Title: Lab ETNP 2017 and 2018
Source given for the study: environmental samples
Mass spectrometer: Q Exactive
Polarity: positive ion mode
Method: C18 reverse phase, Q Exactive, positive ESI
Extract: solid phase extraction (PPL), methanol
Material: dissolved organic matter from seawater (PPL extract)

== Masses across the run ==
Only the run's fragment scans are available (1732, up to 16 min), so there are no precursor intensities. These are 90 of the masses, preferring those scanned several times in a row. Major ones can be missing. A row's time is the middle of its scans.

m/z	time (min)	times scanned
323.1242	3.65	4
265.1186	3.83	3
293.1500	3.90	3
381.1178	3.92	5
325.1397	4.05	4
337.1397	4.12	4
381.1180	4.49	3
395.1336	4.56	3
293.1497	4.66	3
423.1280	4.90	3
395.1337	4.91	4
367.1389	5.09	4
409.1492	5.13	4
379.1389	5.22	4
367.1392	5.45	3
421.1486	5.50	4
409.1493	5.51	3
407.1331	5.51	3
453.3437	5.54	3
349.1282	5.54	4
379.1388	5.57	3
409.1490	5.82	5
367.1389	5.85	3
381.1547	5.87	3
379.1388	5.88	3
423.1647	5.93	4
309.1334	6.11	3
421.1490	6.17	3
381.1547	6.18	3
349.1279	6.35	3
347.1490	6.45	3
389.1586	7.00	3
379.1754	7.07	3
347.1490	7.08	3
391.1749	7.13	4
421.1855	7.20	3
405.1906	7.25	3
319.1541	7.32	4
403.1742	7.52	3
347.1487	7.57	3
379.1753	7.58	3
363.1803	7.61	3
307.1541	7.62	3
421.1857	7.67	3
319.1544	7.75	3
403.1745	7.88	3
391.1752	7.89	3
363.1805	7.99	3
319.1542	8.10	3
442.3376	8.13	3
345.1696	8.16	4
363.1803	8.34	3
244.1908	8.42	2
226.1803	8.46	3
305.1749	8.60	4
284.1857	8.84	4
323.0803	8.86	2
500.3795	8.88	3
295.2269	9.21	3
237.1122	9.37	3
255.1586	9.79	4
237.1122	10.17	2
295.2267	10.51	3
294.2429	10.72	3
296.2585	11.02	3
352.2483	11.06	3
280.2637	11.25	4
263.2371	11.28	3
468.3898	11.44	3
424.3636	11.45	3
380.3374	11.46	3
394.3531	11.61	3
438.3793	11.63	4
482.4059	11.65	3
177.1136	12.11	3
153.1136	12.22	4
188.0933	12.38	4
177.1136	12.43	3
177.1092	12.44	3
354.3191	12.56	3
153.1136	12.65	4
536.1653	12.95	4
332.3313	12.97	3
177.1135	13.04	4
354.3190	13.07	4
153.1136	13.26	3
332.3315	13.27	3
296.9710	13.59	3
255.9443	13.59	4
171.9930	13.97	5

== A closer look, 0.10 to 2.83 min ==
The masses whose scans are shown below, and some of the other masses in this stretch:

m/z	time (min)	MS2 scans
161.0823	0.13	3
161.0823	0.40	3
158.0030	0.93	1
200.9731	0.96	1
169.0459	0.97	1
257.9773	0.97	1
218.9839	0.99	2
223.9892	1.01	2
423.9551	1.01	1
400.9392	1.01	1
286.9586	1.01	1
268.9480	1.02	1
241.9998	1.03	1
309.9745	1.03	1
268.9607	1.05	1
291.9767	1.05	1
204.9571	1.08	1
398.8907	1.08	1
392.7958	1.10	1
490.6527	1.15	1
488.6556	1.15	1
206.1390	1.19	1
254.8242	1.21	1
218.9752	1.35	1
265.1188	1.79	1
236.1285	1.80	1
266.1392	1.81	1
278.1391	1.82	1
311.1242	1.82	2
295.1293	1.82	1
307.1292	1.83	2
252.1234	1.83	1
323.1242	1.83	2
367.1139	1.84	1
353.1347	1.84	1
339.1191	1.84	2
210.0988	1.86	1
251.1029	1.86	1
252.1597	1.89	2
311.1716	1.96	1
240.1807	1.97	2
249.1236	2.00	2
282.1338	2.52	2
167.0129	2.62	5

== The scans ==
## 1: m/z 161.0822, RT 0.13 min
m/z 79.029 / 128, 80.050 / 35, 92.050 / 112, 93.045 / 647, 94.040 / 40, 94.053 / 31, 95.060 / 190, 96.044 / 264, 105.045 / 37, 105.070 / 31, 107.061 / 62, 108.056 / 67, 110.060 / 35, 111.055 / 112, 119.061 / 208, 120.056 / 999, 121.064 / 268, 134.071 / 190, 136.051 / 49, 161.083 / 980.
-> Composition C8H9N4+; not identified further.
Assigned peaks:
  m/z 79.029 C4H3N2+ loss of C4H6N2
  m/z 92.050 C6H6N+ loss of C2H3N3
  m/z 93.045 C5H5N2+ loss of C3H4N2
  m/z 94.040 C4H4N3+ loss of C4H5N
  m/z 95.060 C5H7N2+ loss of C3H2N2
  m/z 107.061 C6H7N2+ loss of C2H2N2
  m/z 108.056 C5H6N3+ loss of C3H3N
  m/z 119.061 C7H7N2+ loss of CH2N2
  m/z 120.056 C6H6N3+ loss of C2H3N
  m/z 121.064 C6H7N3+•
  m/z 134.071 C7H8N3+ loss of HCN
  m/z 161.083 C8H9N4+ precursor

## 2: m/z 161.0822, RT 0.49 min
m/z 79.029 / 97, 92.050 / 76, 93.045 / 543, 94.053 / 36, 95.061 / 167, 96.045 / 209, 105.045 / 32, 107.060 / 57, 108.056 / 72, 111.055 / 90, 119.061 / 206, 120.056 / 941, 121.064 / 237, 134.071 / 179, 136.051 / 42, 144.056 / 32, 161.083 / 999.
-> Composition C8H9N4+; not identified further.
Assigned peaks:
  m/z 79.029 C4H3N2+ loss of C4H6N2
  m/z 92.050 C6H6N+ loss of C2H3N3
  m/z 93.045 C5H5N2+ loss of C3H4N2
  m/z 95.061 C5H7N2+ loss of C3H2N2
  m/z 107.060 C6H7N2+ loss of C2H2N2
  m/z 108.056 C5H6N3+ loss of C3H3N
  m/z 119.061 C7H7N2+ loss of CH2N2
  m/z 120.056 C6H6N3+ loss of C2H3N
  m/z 121.064 C6H7N3+•
  m/z 134.071 C7H8N3+ loss of HCN
  m/z 161.083 C8H9N4+ precursor

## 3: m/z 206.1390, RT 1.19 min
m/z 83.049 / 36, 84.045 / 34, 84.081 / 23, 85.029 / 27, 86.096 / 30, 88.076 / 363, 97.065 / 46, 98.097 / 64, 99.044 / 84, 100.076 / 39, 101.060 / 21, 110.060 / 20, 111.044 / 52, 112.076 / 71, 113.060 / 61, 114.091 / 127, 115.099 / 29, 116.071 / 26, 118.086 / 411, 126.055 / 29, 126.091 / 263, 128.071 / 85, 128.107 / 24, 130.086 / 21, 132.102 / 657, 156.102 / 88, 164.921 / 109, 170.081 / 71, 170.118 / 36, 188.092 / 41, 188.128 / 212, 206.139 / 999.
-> Composition C9H20NO4+; not identified further.
Assigned peaks:
  m/z 83.049 C5H7O+
  m/z 84.045 C4H6NO+
  m/z 85.029 C4H5O2+
  m/z 86.096 C5H12N+ loss of C4H8O4
  m/z 88.076 C4H10NO+ loss of C5H10O3
  m/z 97.065 C6H9O+
  m/z 98.097 C6H12N+ loss of C3H8O4
  m/z 99.044 C5H7O2+
  m/z 100.076 C5H10NO+ loss of C4H10O3
  m/z 111.044 C6H7O2+
  m/z 112.076 C6H10NO+
  m/z 113.060 C6H9O2+
  m/z 114.091 C6H12NO+ loss of C3H8O3
  m/z 118.086 C5H12NO2+ loss of C4H8O2
  m/z 126.055 C6H8NO2+
  m/z 126.091 C7H12NO+
  m/z 128.071 C6H10NO2+
  m/z 132.102 C6H14NO2+ loss of C3H6O2
  m/z 156.102 C8H14NO2+
  m/z 170.118 C9H16NO2+ loss of 2 H2O
  m/z 188.128 C9H18NO3+ loss of H2O
  m/z 206.139 C9H20NO4+ precursor

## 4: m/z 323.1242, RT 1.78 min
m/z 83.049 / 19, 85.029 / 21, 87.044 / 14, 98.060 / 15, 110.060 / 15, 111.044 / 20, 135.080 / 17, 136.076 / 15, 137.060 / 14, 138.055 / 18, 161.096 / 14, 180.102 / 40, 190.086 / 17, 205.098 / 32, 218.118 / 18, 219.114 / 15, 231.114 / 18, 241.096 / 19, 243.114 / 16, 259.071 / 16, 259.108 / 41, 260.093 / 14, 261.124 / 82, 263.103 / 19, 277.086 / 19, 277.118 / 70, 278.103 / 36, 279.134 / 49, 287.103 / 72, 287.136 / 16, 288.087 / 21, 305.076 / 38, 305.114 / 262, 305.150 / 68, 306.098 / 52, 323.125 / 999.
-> Composition C15H19N2O6+; not identified further.
Assigned peaks:
  m/z 83.049 C5H7O+
  m/z 85.029 C4H5O2+
  m/z 87.044 C4H7O2+
  m/z 98.060 C5H8NO+
  m/z 110.060 C6H8NO+
  m/z 111.044 C6H7O2+
  m/z 135.080 C9H11O+ loss of C6H8N2O5
  m/z 136.076 C8H10NO+ loss of C7H9NO5
  m/z 137.060 C8H9O2+ loss of C7H10N2O4
  m/z 138.055 C7H8NO2+ loss of C8H11NO4
  m/z 161.096 C11H13O+ loss of C4H6N2O5
  m/z 180.102 C10H14NO2+ loss of C5H5NO4
  m/z 190.086 C11H12NO2+ loss of C4H7NO4
  m/z 205.098 C11H13N2O2+ loss of C4H6O4
  m/z 218.118 C13H16NO2+ loss of C2H3NO4
  m/z 219.114 C12H15N2O2+ loss of C3H4O4
  m/z 231.114 C13H15N2O2+ loss of C2H4O4
  m/z 241.096 C14H13N2O2+
  m/z 243.114 C14H15N2O2+ loss of CH4O4
  m/z 259.108 C14H15N2O3+ loss of CH2O2 + H2O
  m/z 261.124 C14H17N2O3+ loss of CH2O3
  m/z 263.103 C13H15N2O4+ loss of C2H4O2
  m/z 277.118 C14H17N2O4+ loss of CH2O2
  m/z 278.103 C14H16NO5+ loss of CH3NO
  m/z 279.134 C14H19N2O4+ loss of CO2
  m/z 287.103 C15H15N2O4+ loss of 2 H2O
  m/z 288.087 C15H14NO5+ loss of H2O + NH3
  m/z 305.114 C15H17N2O5+ loss of H2O
  m/z 306.098 C15H16NO6+ loss of NH3
  m/z 323.125 C15H19N2O6+ precursor

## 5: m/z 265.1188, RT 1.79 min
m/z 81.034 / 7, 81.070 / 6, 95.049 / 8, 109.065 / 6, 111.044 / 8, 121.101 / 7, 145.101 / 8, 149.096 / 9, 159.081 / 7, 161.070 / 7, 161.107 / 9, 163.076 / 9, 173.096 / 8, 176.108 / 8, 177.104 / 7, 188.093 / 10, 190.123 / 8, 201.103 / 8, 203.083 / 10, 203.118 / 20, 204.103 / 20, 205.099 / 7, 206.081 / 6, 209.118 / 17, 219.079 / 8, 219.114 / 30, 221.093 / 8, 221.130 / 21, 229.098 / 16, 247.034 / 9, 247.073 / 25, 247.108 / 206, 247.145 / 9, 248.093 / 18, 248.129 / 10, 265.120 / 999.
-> Composition C13H17N2O4+; not identified further.
Assigned peaks:
  m/z 111.044 C6H7O2+ loss of C7H10N2O2
  m/z 149.096 C10H13O+ loss of C3H4N2O3
  m/z 161.107 C10H13N2+ loss of C3H4O4
  m/z 163.076 C10H11O2+ loss of C3H6N2O2
  m/z 203.118 C12H15N2O+ loss of CH2O3
  m/z 204.103 C12H14NO2+ loss of CH3NO2
  m/z 209.118 C12H17O3+ loss of CN2O
  m/z 221.130 C12H17N2O2+ loss of CO2
  m/z 229.098 C13H13N2O2+ loss of 2 H2O
  m/z 247.108 C13H15N2O3+ loss of H2O
  m/z 248.093 C13H14NO4+ loss of NH3
  m/z 265.120 C13H17N2O4+ precursor

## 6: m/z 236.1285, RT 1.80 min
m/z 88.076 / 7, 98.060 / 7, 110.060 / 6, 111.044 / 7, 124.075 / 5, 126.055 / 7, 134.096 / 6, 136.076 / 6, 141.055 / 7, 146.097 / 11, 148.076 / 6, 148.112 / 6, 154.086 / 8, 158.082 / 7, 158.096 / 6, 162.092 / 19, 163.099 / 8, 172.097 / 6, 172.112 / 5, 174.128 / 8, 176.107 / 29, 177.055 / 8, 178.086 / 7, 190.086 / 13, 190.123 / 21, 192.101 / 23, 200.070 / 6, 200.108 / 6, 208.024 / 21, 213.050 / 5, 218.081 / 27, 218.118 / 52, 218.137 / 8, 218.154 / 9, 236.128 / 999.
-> Composition C13H18NO3+; not identified further.
Assigned peaks:
  m/z 88.076 C4H10NO+ loss of C9H8O2
  m/z 98.060 C5H8NO+ loss of C8H10O2
  m/z 110.060 C6H8NO+ loss of C7H10O2
  m/z 111.044 C6H7O2+ loss of C7H11NO
  m/z 124.075 C7H10NO+ loss of C6H8O2
  m/z 126.055 C6H8NO2+ loss of C7H10O
  m/z 134.096 C9H12N+ loss of C4H6O3
  m/z 136.076 C8H10NO+ loss of C5H8O2
  m/z 141.055 C7H9O3+ loss of C6H9N
  m/z 146.097 C10H12N+ loss of C3H6O3
  m/z 148.076 C9H10NO+ loss of C4H8O2
  m/z 148.112 C10H14N+ loss of C3H4O3
  m/z 154.086 C8H12NO2+ loss of C5H6O
  m/z 158.082 C7H12NO3+ loss of C6H6
  m/z 158.096 C11H12N+ loss of C2H6O3
  m/z 162.092 C10H12NO+ loss of C3H6O2
  m/z 163.099 C10H13NO+•
  m/z 172.097 C8H14NO3+ loss of C5H4
  m/z 172.112 C12H14N+ loss of CH2O2 + H2O
  m/z 174.128 C12H16N+ loss of CH2O3
  m/z 176.107 C11H14NO+ loss of C2H4O2
  m/z 177.055 C10H9O3+ loss of C3H9N
  m/z 178.086 C10H12NO2+ loss of C3H6O
  m/z 190.086 C11H12NO2+ loss of C2H6O
  m/z 190.123 C12H16NO+ loss of CH2O2
  m/z 192.101 C11H14NO2+ loss of C2H4O
  m/z 200.108 C13H14NO+ loss of 2 H2O
  m/z 218.118 C13H16NO2+ loss of H2O
  m/z 236.128 C13H18NO3+ precursor

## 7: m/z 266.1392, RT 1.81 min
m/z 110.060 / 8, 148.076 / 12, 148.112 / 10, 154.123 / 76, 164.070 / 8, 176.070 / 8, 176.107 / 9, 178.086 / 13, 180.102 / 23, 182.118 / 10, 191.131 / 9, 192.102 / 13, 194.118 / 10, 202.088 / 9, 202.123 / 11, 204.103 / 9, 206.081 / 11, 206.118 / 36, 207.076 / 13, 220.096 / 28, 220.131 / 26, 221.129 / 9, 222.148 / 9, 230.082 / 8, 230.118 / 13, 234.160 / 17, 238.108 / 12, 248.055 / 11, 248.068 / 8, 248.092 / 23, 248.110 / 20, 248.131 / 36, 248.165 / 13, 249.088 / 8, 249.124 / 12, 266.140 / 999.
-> Composition C14H20NO4+; not identified further.
Assigned peaks:
  m/z 110.060 C6H8NO+ loss of C8H12O3
  m/z 148.076 C9H10NO+ loss of C5H10O3
  m/z 148.112 C10H14N+ loss of C4H6O4
  m/z 154.123 C9H16NO+ loss of C5H4O3
  m/z 164.070 C9H10NO2+ loss of C5H10O2
  m/z 176.070 C10H10NO2+ loss of C4H10O2
  m/z 176.107 C11H14NO+ loss of C3H6O3
  m/z 178.086 C10H12NO2+ loss of C4H8O2
  m/z 180.102 C10H14NO2+ loss of C4H6O2
  m/z 182.118 C10H16NO2+ loss of C4H4O2
  m/z 191.131 C12H17NO+•
  m/z 192.102 C11H14NO2+ loss of C3H6O2
  m/z 194.118 C11H16NO2+ loss of C3H4O2
  m/z 202.123 C13H16NO+ loss of CH2O2 + H2O
  m/z 204.103 C12H14NO2+ loss of C2H6O2
  m/z 206.081 C11H12NO3+ loss of C3H8O
  m/z 206.118 C12H16NO2+ loss of C2H4O2
  m/z 222.148 C13H20NO2+ loss of CO2
  m/z 230.118 C14H16NO2+ loss of 2 H2O
  m/z 238.108 C12H16NO4+ loss of C2H4
  m/z 266.140 C14H20NO4+ precursor

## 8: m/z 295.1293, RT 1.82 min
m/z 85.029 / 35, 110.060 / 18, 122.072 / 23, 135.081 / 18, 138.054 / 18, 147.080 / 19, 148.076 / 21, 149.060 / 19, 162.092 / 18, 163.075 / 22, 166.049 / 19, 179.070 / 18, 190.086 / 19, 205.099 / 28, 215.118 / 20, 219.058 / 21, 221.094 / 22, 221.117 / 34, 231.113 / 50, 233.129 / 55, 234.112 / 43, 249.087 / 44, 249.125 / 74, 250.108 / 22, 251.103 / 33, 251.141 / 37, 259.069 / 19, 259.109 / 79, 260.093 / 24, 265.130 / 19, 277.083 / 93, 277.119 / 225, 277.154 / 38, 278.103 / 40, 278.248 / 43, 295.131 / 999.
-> Composition C14H19N2O5+; not identified further.
Assigned peaks:
  m/z 85.029 C4H5O2+
  m/z 110.060 C6H8NO+ loss of C8H11NO4
  m/z 135.081 C9H11O+ loss of C5H8N2O4
  m/z 138.054 C7H8NO2+ loss of C7H11NO3
  m/z 147.080 C10H11O+ loss of C4H8N2O4
  m/z 148.076 C9H10NO+ loss of C5H9NO4
  m/z 149.060 C9H9O2+ loss of C5H10N2O3
  m/z 162.092 C10H12NO+ loss of C4H7NO4
  m/z 163.075 C10H11O2+ loss of C4H8N2O3
  m/z 166.049 C8H8NO3+ loss of C6H11NO2
  m/z 179.070 C10H11O3+ loss of C4H8N2O2
  m/z 190.086 C11H12NO2+ loss of C3H7NO3
  m/z 215.118 C13H15N2O+ loss of CH4O4
  m/z 221.117 C13H17O3+ loss of CH2N2O2
  m/z 231.113 C13H15N2O2+ loss of CH2O2 + H2O
  m/z 233.129 C13H17N2O2+ loss of CH2O3
  m/z 234.112 C13H16NO3+ loss of CH3NO2
  m/z 249.087 C12H13N2O4+ loss of C2H6O
  m/z 250.108 C13H16NO4+ loss of CH3NO
  m/z 251.103 C12H15N2O4+ loss of C2H4O
  m/z 260.093 C14H14NO4+ loss of H2O + NH3
  m/z 277.119 C14H17N2O4+ loss of H2O
  m/z 278.103 C14H16NO5+ loss of NH3
  m/z 295.131 C14H19N2O5+ precursor

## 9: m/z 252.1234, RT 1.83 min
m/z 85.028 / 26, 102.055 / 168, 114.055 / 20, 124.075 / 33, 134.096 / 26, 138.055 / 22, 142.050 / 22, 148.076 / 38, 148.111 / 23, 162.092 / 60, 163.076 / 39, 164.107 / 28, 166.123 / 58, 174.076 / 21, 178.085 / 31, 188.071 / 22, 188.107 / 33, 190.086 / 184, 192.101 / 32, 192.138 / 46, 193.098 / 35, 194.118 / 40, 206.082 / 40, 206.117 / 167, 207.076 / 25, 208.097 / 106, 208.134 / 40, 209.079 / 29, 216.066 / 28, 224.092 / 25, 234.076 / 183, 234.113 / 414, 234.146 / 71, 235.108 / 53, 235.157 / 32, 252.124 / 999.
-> Ion C13H18NO4+, likely [M+H]+ of C13H17NO4; structure open.
Assigned peaks:
  m/z 85.028 C4H5O2+ loss of C9H13NO2
  m/z 102.055 C4H8NO2+ loss of C9H10O2
  m/z 114.055 C5H8NO2+ loss of C8H10O2
  m/z 124.075 C7H10NO+ loss of C6H8O3
  m/z 134.096 C9H12N+ loss of C4H6O4
  m/z 138.055 C7H8NO2+ loss of C6H10O2
  m/z 142.050 C6H8NO3+ loss of C7H10O
  m/z 148.076 C9H10NO+ loss of C4H8O3
  m/z 148.111 C10H14N+ loss of C3H4O4
  m/z 162.092 C10H12NO+ loss of C3H6O3
  m/z 163.076 C10H11O2+ loss of C3H7NO2
  m/z 164.107 C10H14NO+ loss of C3H4O3
  m/z 166.123 C10H16NO+ loss of C3H2O3
  m/z 174.076 C7H12NO4+ loss of C6H6
  m/z 188.071 C11H10NO2+
  m/z 188.107 C12H14NO+ loss of CH2O2 + H2O
  m/z 190.086 C11H12NO2+ loss of C2H6O2
  m/z 192.101 C11H14NO2+ loss of C2H4O2
  m/z 194.118 C11H16NO2+ loss of C2H2O2
  m/z 206.082 C11H12NO3+ loss of C2H6O
  m/z 206.117 C12H16NO2+ loss of CH2O2
  m/z 208.097 C11H14NO3+ loss of C2H4O
  m/z 208.134 C12H18NO2+ loss of CO2
  m/z 224.092 C11H14NO4+ loss of C2H4
  m/z 234.113 C13H16NO3+ loss of H2O
  m/z 252.124 C13H18NO4+ precursor

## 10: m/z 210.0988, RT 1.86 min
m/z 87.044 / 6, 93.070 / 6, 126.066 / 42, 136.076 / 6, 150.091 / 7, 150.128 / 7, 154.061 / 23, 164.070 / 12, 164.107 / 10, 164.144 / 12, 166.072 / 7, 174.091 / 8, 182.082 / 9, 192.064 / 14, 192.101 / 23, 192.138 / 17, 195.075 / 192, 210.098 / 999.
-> Ion C8H12N5O2+, likely [M+H]+ of C8H11N5O2; structure open.
Structure candidates for C8H11N5O2 [M+H]+, most likely first:
  8% 8-hydroxy-6-imino-1,3,9-trimethylpurin-2-one, Cn1c(=N)c2nc(O)n(C)c2n(C)c1=O
  6% 2-amino-6-methoxy-7,9-dimethylpurin-8-one, COc1nc(N)nc2c1n(C)c(=O)n2C
  4% 8-Aminocaffeine, Cn1c(=O)c2c(nc(N)n2C)n(C)c1=O
  3% Cn1c(=O)c2c(nc(O)n2C)n(C)c1=N (in silico)
  79% something else
Assigned peaks:
  m/z 126.066 C5H8N3O+ loss of C3H4N2O
  m/z 154.061 C6H8N3O2+ loss of C2H4N2
  m/z 195.075 C7H9N5O2+•
  m/z 210.098 C8H12N5O2+ precursor

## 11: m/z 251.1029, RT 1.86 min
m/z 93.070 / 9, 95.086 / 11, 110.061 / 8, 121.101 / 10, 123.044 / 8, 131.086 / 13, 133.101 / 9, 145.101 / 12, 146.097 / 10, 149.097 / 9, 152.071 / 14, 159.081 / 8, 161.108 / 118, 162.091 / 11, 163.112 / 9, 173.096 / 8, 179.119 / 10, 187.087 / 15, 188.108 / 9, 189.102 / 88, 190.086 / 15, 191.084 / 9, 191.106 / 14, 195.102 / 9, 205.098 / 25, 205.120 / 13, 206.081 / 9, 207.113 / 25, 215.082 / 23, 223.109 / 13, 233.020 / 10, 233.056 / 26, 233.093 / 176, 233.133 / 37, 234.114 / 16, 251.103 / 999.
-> Composition C12H15N2O4+; not identified further.
Assigned peaks:
  m/z 93.070 C7H9+ loss of C5H6N2O4
  m/z 95.086 C7H11+ loss of C5H4N2O4
  m/z 110.061 C6H8NO+ loss of C6H7NO3
  m/z 121.101 C9H13+ loss of C3H2N2O4
  m/z 123.044 C7H7O2+ loss of C5H8N2O2
  m/z 131.086 C10H11+ loss of C2H4N2O4
  m/z 133.101 C10H13+ loss of C2H2N2O4
  m/z 145.101 C11H13+ loss of CH2N2O4
  m/z 146.097 C10H12N+ loss of C2H3NO4
  m/z 149.097 C10H13O+ loss of C2H2N2O3
  m/z 152.071 C8H10NO2+ loss of C4H5NO2
  m/z 159.081 C11H11O+ loss of CH4N2O3
  m/z 161.108 C10H13N2+ loss of C2H2O4
  m/z 162.091 C10H12NO+ loss of C2H3NO3
  m/z 179.119 C10H15N2O+ loss of C2O3
  m/z 187.087 C11H11N2O+ loss of CH2O2 + H2O
  m/z 189.102 C11H13N2O+ loss of CH2O3
  m/z 190.086 C11H12NO2+ loss of CH3NO2
  m/z 195.102 C11H15O3+ loss of CN2O
  m/z 205.098 C11H13N2O2+ loss of CH2O2
  m/z 206.081 C11H12NO3+ loss of CH3NO
  m/z 207.113 C11H15N2O2+ loss of CO2
  m/z 215.082 C12H11N2O2+ loss of 2 H2O
  m/z 233.093 C12H13N2O3+ loss of H2O
  m/z 251.103 C12H15N2O4+ precursor

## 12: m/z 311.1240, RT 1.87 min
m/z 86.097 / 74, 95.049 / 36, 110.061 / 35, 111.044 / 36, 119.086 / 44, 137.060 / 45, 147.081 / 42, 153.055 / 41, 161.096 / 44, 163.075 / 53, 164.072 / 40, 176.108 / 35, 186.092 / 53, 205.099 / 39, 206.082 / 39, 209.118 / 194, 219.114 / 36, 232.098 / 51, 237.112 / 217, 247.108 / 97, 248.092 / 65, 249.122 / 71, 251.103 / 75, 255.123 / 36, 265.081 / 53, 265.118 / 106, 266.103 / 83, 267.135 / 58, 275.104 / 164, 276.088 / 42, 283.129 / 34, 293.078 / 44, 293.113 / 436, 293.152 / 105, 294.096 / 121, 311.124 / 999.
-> Ion C14H19N2O6+, likely [M+H]+ of C14H18N2O6; structure open.
Assigned peaks:
  m/z 86.097 C5H12N+
  m/z 95.049 C6H7O+
  m/z 110.061 C6H8NO+
  m/z 111.044 C6H7O2+
  m/z 119.086 C9H11+ loss of C5H8N2O6
  m/z 137.060 C8H9O2+ loss of C6H10N2O4
  m/z 147.081 C10H11O+ loss of C4H8N2O5
  m/z 153.055 C8H9O3+ loss of C6H10N2O3
  m/z 161.096 C11H13O+ loss of C3H6N2O5
  m/z 163.075 C10H11O2+ loss of C4H8N2O4
  m/z 164.072 C9H10NO2+ loss of C5H9NO4
  m/z 176.108 C11H14NO+ loss of C3H5NO5
  m/z 186.092 C12H12NO+ loss of C2H7NO5
  m/z 206.082 C11H12NO3+ loss of C3H7NO3
  m/z 209.118 C12H17O3+ loss of C2H2N2O3
  m/z 232.098 C13H14NO3+ loss of CH5NO3
  m/z 237.112 C13H17O4+ loss of CH2N2O2
  m/z 247.108 C13H15N2O3+ loss of CH2O2 + H2O
  m/z 248.092 C13H14NO4+ loss of CH5NO2
  m/z 251.103 C12H15N2O4+ loss of C2H4O2
  m/z 255.123 C13H19O5+ loss of CN2O
  m/z 265.081 C12H13N2O5+ loss of C2H6O
  m/z 265.118 C13H17N2O4+ loss of CH2O2
  m/z 266.103 C13H16NO5+ loss of CH3NO
  m/z 276.088 C14H14NO5+ loss of H2O + NH3
  m/z 283.129 C13H19N2O5+ loss of CO
  m/z 293.113 C14H17N2O5+ loss of H2O
  m/z 311.124 C14H19N2O6+ precursor

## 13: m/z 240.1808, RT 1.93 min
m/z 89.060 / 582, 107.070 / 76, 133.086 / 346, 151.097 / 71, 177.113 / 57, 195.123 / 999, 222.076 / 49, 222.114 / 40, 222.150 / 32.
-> Ion C10H26NO5+, likely [M+NH4]+ of C10H22O5; structure open. Class: Organooxygen compounds.
Structure candidates for C10H22O5 [M+NH4]+, most likely first:
  43% 3,6,9,12-Tetraoxatetradecan-1-ol, CCOCCOCCOCCOCCO
  57% something else
Assigned peaks:
  m/z 89.060 C4H9O2+
  m/z 107.070 C4H11O3+ loss of C6H15NO2
  m/z 151.097 C6H15O4+ loss of C4H11NO
  m/z 177.113 C8H17O4+
  m/z 195.123 C8H19O5+ loss of C2H7N

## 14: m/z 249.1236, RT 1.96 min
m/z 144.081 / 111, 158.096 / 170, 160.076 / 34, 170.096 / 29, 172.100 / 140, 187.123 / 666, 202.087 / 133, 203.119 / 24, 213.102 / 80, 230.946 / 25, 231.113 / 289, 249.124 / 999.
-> Ion C13H17N2O3+, likely [M+H]+ of C13H16N2O3; structure open.
Assigned peaks:
  m/z 144.081 C10H10N+ loss of C3H7NO3
  m/z 158.096 C11H12N+ loss of C2H5NO3
  m/z 160.076 C10H10NO+ loss of C3H7NO2
  m/z 170.096 C12H12N+ loss of CH5NO3
  m/z 172.100 C11H12N2+•
  m/z 187.123 C12H15N2+ loss of CH2O3
  m/z 202.087 C12H12NO2+ loss of CH5NO
  m/z 213.102 C13H13N2O+ loss of 2 H2O
  m/z 231.113 C13H15N2O2+ loss of H2O
  m/z 249.124 C13H17N2O3+ precursor

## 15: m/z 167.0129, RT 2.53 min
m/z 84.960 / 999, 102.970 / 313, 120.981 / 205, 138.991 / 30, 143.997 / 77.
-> Reads as inorganic or metal-containing ion.

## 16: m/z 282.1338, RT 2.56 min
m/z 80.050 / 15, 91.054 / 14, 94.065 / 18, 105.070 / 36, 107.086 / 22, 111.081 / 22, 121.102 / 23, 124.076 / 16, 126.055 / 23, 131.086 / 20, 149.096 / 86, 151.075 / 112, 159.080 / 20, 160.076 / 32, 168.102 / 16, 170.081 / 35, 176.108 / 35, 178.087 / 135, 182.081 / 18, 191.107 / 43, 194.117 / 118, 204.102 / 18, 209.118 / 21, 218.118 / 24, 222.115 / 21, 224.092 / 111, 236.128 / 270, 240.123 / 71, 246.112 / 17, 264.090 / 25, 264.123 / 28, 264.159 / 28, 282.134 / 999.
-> Ion C14H20NO5+, likely [M+H]+ of C14H19NO5; structure open. Class: Carboxylic acids and derivatives.
Structure candidates for C14H19NO5 [M+H]+, most likely first:
  22% CC(=O)C=CC=C(C)C1CNC(C(=O)O)C1CC(=O)O (in silico)
  78% something else
Assigned peaks:
  m/z 80.050 C5H6N+
  m/z 91.054 C7H7+ loss of C7H13NO5
  m/z 94.065 C6H8N+ loss of C8H12O5
  m/z 105.070 C8H9+ loss of C6H11NO5
  m/z 107.086 C8H11+ loss of C6H9NO5
  m/z 111.081 C7H11O+ loss of C7H9NO4
  m/z 121.102 C9H13+ loss of C5H7NO5
  m/z 124.076 C7H10NO+ loss of C7H10O4
  m/z 126.055 C6H8NO2+ loss of C8H12O3
  m/z 131.086 C10H11+ loss of C4H9NO5
  m/z 149.096 C10H13O+ loss of C4H7NO4
  m/z 151.075 C9H11O2+ loss of C5H9NO3
  m/z 159.080 C11H11O+ loss of C3H9NO4
  m/z 160.076 C10H10NO+ loss of C4H10O4
  m/z 168.102 C9H14NO2+ loss of C5H6O3
  m/z 170.081 C8H12NO3+ loss of C6H8O2
  m/z 176.108 C11H14NO+ loss of C3H6O4
  m/z 178.087 C10H12NO2+ loss of C4H8O3
  m/z 182.081 C9H12NO3+ loss of C5H8O2
  m/z 191.107 C12H15O2+ loss of C2H5NO3
  m/z 194.117 C11H16NO2+ loss of C3H4O3
  m/z 204.102 C12H14NO2+ loss of C2H6O3
  m/z 209.118 C12H17O3+ loss of C2H3NO2
  m/z 218.118 C13H16NO2+ loss of CH2O2 + H2O
  m/z 224.092 C11H14NO4+ loss of C3H6O
  m/z 236.128 C13H18NO3+ loss of CH2O2
  m/z 240.123 C12H18NO4+ loss of C2H2O
  m/z 246.112 C14H16NO3+ loss of 2 H2O
  m/z 264.123 C14H18NO4+ loss of H2O
  m/z 282.134 C14H20NO5+ precursor

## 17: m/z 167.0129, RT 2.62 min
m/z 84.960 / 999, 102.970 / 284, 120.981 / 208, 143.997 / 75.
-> Reads as inorganic or metal-containing ion.

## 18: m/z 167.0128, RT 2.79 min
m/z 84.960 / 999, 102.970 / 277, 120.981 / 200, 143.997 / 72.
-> Reads as inorganic or metal-containing ion.

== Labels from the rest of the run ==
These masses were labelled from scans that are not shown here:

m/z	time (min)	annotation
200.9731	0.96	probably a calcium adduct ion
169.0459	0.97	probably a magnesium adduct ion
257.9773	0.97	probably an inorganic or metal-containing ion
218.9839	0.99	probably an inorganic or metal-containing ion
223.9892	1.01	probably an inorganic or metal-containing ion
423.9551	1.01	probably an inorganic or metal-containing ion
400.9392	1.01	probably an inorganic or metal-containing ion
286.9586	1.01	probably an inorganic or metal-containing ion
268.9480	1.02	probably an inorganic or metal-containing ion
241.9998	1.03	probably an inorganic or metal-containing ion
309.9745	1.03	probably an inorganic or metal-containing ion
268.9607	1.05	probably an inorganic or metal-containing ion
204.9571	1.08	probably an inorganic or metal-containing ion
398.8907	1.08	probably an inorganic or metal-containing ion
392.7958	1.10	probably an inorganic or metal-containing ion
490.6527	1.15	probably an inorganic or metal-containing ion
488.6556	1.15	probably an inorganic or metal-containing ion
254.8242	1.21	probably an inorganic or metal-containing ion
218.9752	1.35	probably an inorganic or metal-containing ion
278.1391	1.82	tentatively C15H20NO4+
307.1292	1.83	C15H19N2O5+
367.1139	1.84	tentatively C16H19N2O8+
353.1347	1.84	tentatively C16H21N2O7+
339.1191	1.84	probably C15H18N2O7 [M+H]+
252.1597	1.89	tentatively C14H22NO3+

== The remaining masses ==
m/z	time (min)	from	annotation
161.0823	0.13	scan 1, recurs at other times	C8H9N4+ (perhaps background, or a peak's tail)
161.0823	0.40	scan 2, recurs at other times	C8H9N4+ (perhaps background, or a peak's tail)
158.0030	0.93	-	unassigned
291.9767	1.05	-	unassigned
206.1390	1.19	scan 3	C9H20NO4+
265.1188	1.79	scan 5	C13H17N2O4+
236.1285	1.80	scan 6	C13H18NO3+
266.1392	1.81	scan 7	C14H20NO4+
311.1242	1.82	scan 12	probably C14H18N2O6 [M+H]+
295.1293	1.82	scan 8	C14H19N2O5+
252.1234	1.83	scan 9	probably C13H17NO4 [M+H]+
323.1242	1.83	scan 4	C15H19N2O6+
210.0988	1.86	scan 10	probably C8H11N5O2 [M+H]+
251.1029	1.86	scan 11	C12H15N2O4+
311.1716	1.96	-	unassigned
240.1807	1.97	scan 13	probably C10H22O5 [M+NH4]+
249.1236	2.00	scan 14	probably C13H16N2O3 [M+H]+
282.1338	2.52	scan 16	probably C14H19NO5 [M+H]+
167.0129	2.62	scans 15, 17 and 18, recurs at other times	probably an inorganic or metal-containing ion (perhaps background, or a peak's tail)